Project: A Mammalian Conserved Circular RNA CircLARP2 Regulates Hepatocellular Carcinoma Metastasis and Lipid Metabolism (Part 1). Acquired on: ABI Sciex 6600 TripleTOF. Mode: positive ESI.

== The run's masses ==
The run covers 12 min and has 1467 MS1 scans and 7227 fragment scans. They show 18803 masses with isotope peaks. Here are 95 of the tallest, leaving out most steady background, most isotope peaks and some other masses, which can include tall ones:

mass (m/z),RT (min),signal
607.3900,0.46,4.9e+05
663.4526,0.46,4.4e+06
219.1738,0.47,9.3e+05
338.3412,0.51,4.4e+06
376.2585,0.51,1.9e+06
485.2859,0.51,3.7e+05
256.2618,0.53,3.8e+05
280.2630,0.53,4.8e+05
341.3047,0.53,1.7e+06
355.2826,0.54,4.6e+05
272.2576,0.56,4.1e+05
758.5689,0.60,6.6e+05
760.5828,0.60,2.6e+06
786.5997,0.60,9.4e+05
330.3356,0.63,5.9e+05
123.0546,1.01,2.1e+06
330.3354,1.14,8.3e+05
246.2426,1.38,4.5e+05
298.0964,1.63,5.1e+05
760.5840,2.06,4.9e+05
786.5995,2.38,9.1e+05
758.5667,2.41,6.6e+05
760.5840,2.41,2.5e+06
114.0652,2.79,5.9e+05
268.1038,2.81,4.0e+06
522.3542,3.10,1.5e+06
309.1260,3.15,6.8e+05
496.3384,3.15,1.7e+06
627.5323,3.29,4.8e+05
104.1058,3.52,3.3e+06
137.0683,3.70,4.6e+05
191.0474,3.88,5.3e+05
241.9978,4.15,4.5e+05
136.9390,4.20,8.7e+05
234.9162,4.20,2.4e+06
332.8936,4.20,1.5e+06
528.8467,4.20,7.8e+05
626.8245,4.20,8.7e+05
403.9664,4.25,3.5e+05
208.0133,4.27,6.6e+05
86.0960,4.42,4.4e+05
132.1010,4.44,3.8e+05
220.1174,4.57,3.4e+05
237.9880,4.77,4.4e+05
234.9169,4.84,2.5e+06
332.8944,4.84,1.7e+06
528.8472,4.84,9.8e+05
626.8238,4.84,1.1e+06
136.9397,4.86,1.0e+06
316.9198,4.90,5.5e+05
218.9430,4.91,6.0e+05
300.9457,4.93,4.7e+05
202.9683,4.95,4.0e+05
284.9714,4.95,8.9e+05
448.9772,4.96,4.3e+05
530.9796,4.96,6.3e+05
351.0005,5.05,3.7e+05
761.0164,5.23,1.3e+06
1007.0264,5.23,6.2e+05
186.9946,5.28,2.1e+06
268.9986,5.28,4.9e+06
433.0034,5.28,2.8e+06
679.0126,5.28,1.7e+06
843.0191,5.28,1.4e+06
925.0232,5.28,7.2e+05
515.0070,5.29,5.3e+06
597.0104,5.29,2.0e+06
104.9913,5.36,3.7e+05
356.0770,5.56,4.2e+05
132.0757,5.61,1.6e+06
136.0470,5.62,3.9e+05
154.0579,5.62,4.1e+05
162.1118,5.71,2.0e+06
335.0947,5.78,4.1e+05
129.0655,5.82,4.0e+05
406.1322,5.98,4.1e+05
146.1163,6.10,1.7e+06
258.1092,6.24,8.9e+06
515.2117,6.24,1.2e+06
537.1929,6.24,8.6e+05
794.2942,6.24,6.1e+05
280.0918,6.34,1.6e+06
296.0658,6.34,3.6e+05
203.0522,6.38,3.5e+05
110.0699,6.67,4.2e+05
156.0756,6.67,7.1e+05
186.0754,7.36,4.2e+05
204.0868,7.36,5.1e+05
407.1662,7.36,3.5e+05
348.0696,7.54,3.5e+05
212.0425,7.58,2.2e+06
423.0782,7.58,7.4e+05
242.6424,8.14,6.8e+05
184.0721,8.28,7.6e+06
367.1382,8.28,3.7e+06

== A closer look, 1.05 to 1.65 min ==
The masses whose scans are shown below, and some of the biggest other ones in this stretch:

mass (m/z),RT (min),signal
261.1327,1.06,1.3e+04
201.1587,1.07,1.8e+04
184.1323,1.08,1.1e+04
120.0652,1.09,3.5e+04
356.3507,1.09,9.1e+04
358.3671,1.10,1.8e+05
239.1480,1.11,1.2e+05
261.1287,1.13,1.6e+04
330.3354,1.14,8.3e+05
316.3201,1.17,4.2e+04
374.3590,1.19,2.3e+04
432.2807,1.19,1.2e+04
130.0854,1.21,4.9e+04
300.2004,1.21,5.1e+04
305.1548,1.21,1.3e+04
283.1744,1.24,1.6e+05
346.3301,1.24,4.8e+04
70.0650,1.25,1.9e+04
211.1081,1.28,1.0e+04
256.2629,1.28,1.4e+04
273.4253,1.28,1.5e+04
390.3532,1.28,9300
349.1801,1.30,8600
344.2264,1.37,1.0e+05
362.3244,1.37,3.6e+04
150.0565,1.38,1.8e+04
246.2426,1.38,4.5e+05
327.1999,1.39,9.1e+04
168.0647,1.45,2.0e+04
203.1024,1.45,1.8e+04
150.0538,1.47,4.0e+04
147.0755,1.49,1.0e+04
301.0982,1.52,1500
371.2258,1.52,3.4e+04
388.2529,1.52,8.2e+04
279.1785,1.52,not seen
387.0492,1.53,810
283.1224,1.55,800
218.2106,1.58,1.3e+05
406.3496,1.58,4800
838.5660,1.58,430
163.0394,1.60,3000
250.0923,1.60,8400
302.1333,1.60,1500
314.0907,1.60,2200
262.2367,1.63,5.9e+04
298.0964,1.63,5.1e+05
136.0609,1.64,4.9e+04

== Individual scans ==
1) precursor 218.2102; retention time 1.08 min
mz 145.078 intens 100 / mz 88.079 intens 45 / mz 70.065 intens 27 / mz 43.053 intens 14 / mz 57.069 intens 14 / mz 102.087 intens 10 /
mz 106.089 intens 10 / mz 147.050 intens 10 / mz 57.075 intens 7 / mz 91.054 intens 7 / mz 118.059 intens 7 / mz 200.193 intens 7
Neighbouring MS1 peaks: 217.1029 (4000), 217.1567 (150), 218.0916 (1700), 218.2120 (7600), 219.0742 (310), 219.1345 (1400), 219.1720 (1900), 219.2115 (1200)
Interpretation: Tentative composition C12H28NO2+. A better scan would help confirm this. Some main peaks are unassigned, so the spectrum may be mixed.

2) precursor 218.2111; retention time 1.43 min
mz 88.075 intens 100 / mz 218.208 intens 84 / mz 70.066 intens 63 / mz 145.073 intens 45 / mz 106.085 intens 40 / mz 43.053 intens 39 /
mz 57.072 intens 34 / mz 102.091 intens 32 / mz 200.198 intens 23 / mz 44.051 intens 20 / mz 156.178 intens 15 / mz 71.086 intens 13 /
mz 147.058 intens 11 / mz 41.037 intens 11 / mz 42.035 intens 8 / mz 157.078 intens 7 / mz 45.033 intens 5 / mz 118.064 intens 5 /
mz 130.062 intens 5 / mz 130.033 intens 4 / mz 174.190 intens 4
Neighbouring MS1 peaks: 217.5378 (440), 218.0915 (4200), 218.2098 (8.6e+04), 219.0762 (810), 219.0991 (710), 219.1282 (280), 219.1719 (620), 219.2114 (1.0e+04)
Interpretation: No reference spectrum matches. Formula: undetermined. By mass alone: 106.085 C4H12NO2+, 88.075 C4H10NO+, 71.086 C5H11+, 45.033 C2H5O+, 43.053 C3H7+.

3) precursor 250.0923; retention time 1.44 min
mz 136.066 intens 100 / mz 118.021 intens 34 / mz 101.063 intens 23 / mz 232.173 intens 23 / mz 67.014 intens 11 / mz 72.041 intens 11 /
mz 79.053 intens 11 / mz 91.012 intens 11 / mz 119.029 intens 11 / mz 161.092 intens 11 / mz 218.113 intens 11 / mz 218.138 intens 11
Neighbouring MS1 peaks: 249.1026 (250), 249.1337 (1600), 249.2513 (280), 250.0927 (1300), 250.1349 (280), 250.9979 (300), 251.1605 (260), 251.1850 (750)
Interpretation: Tentative composition C10H12N5O3+. A better scan would help confirm this. Some main peaks are unassigned, so the spectrum may be mixed. The spectrum may be mixed.

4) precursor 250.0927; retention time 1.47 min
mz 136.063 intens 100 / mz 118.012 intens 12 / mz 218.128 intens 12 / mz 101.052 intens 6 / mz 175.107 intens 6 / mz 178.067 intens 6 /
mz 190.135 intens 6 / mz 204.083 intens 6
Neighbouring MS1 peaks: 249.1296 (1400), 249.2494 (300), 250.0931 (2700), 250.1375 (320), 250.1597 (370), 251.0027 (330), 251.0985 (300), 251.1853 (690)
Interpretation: C10H12N5O3+; most likely C10H11N5O3 as [M+H]+. No structure assigned. A better scan would help confirm this.
Candidates for C10H11N5O3 [M+H]+, with the chance of each:
  Nc1ncnc2c1ncn2C1OC(CO)C=C1O: 0.09
  Nc1ncnc2c1ncn2C1C=C(O)C(CO)O1 (in silico): 0.05
  Nc1ncnc2c1ncn2C1OC(CO)C2OC21: 0.03
  none of these: 0.83

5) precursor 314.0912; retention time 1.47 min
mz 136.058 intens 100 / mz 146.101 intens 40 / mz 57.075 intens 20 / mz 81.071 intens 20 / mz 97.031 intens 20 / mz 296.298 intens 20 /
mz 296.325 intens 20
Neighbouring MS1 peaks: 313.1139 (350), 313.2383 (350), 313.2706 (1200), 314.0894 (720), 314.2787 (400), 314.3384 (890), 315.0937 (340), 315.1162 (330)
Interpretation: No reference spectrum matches. Formula: undetermined. By mass alone: 81.071 C6H9+. The spectrum may be mixed.

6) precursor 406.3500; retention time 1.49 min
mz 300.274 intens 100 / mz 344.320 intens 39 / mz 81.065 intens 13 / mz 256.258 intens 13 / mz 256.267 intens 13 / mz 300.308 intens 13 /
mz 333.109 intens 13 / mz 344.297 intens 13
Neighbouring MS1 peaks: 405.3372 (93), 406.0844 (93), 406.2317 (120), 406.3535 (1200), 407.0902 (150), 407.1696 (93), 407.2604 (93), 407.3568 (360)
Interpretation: Ion formula C22H48NO5+; adduct and structure open. A better scan would help confirm this.

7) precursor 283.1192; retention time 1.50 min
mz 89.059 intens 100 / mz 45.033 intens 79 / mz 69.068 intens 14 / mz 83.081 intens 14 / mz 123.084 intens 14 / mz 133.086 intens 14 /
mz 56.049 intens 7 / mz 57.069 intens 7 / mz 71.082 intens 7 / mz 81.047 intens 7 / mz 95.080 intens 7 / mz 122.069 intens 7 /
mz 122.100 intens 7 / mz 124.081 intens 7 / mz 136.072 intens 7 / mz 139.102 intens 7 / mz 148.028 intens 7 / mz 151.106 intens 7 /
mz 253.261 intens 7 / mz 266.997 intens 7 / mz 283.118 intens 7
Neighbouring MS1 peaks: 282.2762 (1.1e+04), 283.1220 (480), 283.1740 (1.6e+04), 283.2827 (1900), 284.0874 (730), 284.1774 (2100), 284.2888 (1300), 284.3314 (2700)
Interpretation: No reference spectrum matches. Formula: undetermined. By mass alone: 89.059 C4H9O2+, 57.069 C4H9+, 56.049 C3H6N+, 45.033 C2H5O+. The spectrum may be mixed.

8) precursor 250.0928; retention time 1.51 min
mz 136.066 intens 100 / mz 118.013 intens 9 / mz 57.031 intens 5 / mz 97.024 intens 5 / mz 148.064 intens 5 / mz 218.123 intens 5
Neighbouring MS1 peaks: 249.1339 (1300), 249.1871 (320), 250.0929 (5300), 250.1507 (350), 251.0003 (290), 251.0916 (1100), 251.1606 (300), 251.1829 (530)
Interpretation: Ion formula C10H12N5O3+; adduct and structure open. A better scan would help confirm this. Some main peaks are unassigned, so the spectrum may be mixed.

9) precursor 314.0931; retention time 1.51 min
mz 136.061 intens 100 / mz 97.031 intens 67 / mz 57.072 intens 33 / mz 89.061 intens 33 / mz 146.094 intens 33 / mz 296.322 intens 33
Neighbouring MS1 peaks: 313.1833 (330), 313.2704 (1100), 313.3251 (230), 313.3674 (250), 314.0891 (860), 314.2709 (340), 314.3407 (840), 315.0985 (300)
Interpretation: Tentative composition C11H16N5O4S+. A better scan would help confirm this.

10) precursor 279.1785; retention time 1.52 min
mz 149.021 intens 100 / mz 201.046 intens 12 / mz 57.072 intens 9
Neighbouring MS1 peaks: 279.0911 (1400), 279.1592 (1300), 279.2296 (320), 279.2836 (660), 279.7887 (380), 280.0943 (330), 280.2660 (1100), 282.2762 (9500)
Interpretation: Tentative composition C13H27O6+. Some main peaks are unassigned, so the spectrum may be mixed.

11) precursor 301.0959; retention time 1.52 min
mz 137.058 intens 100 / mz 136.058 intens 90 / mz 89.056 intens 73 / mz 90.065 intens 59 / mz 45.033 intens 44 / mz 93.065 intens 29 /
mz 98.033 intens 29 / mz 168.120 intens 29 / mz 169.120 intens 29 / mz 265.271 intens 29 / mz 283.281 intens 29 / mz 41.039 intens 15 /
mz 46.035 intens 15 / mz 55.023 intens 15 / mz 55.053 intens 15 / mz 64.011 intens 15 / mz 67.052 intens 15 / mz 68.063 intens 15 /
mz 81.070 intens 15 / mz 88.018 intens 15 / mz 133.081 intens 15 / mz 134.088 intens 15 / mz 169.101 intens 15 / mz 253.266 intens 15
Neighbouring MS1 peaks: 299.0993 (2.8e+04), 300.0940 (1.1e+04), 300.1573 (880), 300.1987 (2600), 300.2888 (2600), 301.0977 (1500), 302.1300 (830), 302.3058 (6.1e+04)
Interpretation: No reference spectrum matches. Formula: undetermined. By mass alone: 169.101 C13H13+, 81.070 C6H9+, 55.053 C4H7+, 45.033 C2H5O+, 41.039 C3H5+. The spectrum may be mixed.

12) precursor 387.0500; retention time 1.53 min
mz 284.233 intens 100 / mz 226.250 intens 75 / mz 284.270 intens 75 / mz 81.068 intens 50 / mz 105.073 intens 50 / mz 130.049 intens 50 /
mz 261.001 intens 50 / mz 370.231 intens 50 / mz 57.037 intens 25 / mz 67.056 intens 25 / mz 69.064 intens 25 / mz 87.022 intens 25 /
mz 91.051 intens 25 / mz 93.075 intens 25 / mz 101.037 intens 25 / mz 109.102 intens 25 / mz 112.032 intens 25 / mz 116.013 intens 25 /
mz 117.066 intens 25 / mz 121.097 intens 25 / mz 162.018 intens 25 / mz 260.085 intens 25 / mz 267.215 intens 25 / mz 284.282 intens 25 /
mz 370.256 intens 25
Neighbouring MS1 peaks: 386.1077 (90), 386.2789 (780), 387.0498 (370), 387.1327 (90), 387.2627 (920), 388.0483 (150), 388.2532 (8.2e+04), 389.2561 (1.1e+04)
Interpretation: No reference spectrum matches. Formula: undetermined. By mass alone: 130.049 C5H8NO3+, 109.102 C8H13+. The spectrum may be mixed.

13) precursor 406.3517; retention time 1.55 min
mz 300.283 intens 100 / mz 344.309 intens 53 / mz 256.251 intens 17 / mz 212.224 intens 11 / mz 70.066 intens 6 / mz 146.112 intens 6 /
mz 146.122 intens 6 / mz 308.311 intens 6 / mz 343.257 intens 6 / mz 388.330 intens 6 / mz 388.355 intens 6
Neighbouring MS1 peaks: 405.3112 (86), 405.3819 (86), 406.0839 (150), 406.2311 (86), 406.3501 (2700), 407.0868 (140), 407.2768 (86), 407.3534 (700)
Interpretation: Tentative composition C22H48NO5+. A better scan would help confirm this.

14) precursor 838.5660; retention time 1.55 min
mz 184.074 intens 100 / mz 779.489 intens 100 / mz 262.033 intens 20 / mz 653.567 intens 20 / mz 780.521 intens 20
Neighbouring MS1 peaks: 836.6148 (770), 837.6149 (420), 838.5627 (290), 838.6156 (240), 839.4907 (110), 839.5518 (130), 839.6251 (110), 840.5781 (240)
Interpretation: Tentative composition C48H82NNaO7P+. This ion alone may not settle the call. The spectrum may be mixed.

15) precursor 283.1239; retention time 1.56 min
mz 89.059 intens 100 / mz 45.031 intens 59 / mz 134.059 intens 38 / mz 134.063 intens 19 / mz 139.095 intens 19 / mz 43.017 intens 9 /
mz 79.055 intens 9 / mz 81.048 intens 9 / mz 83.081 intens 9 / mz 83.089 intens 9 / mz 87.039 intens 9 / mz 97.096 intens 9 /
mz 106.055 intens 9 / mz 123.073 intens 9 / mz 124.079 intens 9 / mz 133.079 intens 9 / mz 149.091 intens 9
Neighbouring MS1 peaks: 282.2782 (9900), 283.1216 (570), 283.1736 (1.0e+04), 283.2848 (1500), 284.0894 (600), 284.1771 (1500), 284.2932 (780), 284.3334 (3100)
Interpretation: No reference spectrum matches. Formula: undetermined. By mass alone: 149.091 C5H13N2O3+, 89.059 C4H9O2+, 79.055 C6H7+, 43.017 C2H3O+. The spectrum may be mixed.

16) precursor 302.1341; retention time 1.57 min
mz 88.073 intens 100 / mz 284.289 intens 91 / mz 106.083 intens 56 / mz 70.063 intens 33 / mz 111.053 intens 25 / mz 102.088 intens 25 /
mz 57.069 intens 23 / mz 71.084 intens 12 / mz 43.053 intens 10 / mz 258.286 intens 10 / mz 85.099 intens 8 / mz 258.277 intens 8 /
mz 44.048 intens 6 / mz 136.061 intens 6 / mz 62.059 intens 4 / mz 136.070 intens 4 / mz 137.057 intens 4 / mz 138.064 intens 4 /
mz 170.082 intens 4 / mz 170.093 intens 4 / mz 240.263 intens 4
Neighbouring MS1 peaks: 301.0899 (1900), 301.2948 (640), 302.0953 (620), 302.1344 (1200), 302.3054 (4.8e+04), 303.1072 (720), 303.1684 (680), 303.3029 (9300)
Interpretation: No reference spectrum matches. Formula: undetermined. By mass alone: 71.084 C5H11+, 57.069 C4H9+. The spectrum may be mixed.

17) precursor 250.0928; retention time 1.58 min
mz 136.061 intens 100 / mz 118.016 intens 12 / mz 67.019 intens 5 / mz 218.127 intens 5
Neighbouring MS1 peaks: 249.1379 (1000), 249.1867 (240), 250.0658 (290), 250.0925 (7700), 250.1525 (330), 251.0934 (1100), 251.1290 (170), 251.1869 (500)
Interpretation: C10H12N5O3+; most likely C10H11N5O3 as [M+H]+. No structure assigned.
Peak formulas, by exact mass:
  67.019 C4H3O+
  136.061 C5H6N5+
Candidates for C10H11N5O3 [M+H]+, with the chance of each:
  Nc1ncnc2c1ncn2C1C=C(O)C(CO)O1 (in silico): 0.12
  Nc1ncnc2c1ncn2C1OC(CO)C=C1O: 0.08
  Nc1ncnc2c1ncn2C1OC(CO)C2OC21: 0.04
  none of these: 0.76

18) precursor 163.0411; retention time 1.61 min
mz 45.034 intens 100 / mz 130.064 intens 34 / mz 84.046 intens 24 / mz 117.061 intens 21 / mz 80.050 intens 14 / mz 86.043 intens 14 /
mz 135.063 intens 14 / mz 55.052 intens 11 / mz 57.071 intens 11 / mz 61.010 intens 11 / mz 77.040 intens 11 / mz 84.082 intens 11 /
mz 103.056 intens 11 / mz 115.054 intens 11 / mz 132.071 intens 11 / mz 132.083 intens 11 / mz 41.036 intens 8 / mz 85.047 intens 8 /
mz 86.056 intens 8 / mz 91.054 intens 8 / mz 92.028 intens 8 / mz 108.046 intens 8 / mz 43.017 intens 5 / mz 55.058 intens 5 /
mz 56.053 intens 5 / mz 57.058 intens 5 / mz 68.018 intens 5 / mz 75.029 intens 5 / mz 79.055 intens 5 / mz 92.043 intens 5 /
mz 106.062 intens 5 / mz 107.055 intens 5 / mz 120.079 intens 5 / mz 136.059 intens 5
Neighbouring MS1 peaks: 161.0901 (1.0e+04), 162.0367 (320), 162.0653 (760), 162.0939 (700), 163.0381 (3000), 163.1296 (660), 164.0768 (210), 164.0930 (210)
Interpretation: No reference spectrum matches. Formula: undetermined. Neutral losses: C3H2O3 to 77.040. By mass alone: 84.082 C5H10N+, 45.034 C2H5O+, 43.017 C2H3O+.

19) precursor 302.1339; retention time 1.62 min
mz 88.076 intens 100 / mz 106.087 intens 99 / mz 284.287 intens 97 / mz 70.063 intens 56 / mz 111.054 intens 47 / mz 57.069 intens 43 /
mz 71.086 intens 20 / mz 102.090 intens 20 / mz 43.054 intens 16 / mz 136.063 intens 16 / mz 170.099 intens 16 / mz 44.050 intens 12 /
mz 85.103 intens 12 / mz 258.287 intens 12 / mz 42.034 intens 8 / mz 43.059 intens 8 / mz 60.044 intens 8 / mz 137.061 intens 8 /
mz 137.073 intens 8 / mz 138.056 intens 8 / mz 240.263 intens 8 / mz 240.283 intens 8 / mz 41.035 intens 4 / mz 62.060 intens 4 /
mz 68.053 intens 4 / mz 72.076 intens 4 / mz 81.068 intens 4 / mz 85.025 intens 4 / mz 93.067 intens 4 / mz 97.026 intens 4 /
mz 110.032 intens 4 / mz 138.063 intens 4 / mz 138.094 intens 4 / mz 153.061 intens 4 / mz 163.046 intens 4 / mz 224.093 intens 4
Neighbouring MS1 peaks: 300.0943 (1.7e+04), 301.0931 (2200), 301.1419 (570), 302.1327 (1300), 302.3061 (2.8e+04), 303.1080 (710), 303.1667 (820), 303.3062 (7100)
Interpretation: Tentative composition C12H20N3O6+. The call may need more than this one scan. The spectrum may be mixed.
Peak formulas, by exact mass:
  42.034 C2H4N+
  43.054 C3H7+
  44.050 C2H6N+
  57.069 C4H9+
  60.044 C2H6NO+
  62.060 C2H8NO+
  71.086 C5H11+
  88.076 C4H10NO+
  93.067 C2H9N2O2+
  106.087 C4H12NO2+
  111.054 C5H7N2O+
Candidates for C12H19N3O6 [M+H]+, with the chance of each:
  Glypromate, NCC(=O)N1CCCC1C(=O)NC(CCC(=O)O)C(=O)O: 0.22
  none of these: 0.78

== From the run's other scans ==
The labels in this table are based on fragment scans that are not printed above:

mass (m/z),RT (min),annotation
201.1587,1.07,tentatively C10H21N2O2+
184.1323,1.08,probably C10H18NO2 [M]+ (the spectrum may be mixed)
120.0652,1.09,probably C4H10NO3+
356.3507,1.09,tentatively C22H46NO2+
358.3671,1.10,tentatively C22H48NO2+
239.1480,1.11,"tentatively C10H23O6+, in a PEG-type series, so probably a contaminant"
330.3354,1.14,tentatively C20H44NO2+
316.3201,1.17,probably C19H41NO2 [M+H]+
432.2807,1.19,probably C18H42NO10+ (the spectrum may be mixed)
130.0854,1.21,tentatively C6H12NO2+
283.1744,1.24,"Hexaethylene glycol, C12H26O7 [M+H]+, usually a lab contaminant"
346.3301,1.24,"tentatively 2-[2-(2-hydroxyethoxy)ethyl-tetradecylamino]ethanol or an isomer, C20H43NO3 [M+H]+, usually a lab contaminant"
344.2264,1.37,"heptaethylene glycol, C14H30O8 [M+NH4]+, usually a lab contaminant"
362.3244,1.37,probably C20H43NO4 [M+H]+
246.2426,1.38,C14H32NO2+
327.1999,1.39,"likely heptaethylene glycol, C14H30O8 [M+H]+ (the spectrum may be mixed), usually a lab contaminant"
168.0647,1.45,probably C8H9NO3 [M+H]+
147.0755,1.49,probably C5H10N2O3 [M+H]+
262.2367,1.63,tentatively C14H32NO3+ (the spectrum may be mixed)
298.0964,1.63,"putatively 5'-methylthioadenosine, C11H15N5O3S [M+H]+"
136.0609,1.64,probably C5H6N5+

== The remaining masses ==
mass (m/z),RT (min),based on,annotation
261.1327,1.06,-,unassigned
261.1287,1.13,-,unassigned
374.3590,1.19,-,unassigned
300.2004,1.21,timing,"probably [M+NH4]+ of the molecule that gives 283.1744 (Hexaethylene glycol), usually a lab contaminant"
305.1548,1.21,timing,"probably [M+Na]+ of the molecule that gives 283.1744 (Hexaethylene glycol), usually a lab contaminant"
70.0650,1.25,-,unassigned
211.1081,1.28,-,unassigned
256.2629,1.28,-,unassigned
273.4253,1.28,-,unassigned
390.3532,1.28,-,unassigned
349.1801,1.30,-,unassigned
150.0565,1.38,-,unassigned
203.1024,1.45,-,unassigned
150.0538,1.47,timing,probably [M+H-H2O]+ of the molecule that gives 168.0647 (C8H9NO3)
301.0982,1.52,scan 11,unassigned
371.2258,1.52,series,"probably an ethoxylated polymer, one of a series 44.026 Da apart in neutral mass"
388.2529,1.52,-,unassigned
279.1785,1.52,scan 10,"tentatively C13H27O6+ (the spectrum may be mixed) (not in the survey scan, so doubtful)"
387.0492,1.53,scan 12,unassigned
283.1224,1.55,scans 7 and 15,unassigned
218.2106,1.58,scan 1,tentatively C12H28NO2+ (the spectrum may be mixed)
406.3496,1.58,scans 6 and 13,probably C22H48NO5+
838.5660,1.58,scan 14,tentatively C48H82NNaO7P+ (the spectrum may be mixed)
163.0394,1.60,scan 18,unassigned
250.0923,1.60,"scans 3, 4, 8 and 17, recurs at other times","probably C10H11N5O3 [M+H]+ (perhaps background, or a peak's tail)"
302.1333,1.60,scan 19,tentatively C12H20N3O6+ (the spectrum may be mixed)
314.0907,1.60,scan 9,tentatively C11H16N5O4S+

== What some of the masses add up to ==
- At 1.24 min, 3 masses probably come from one molecule, Hexaethylene glycol (C12H26O7), usually a lab contaminant: 283.1744 [M+H]+, 305.1548 [M+Na]+ and 300.2004 [M+NH4]+.
- At 1.45 min, 2 masses probably come from one molecule, C8H9NO3: 168.0647 [M+H]+ and 150.0538 [M+H-H2O]+.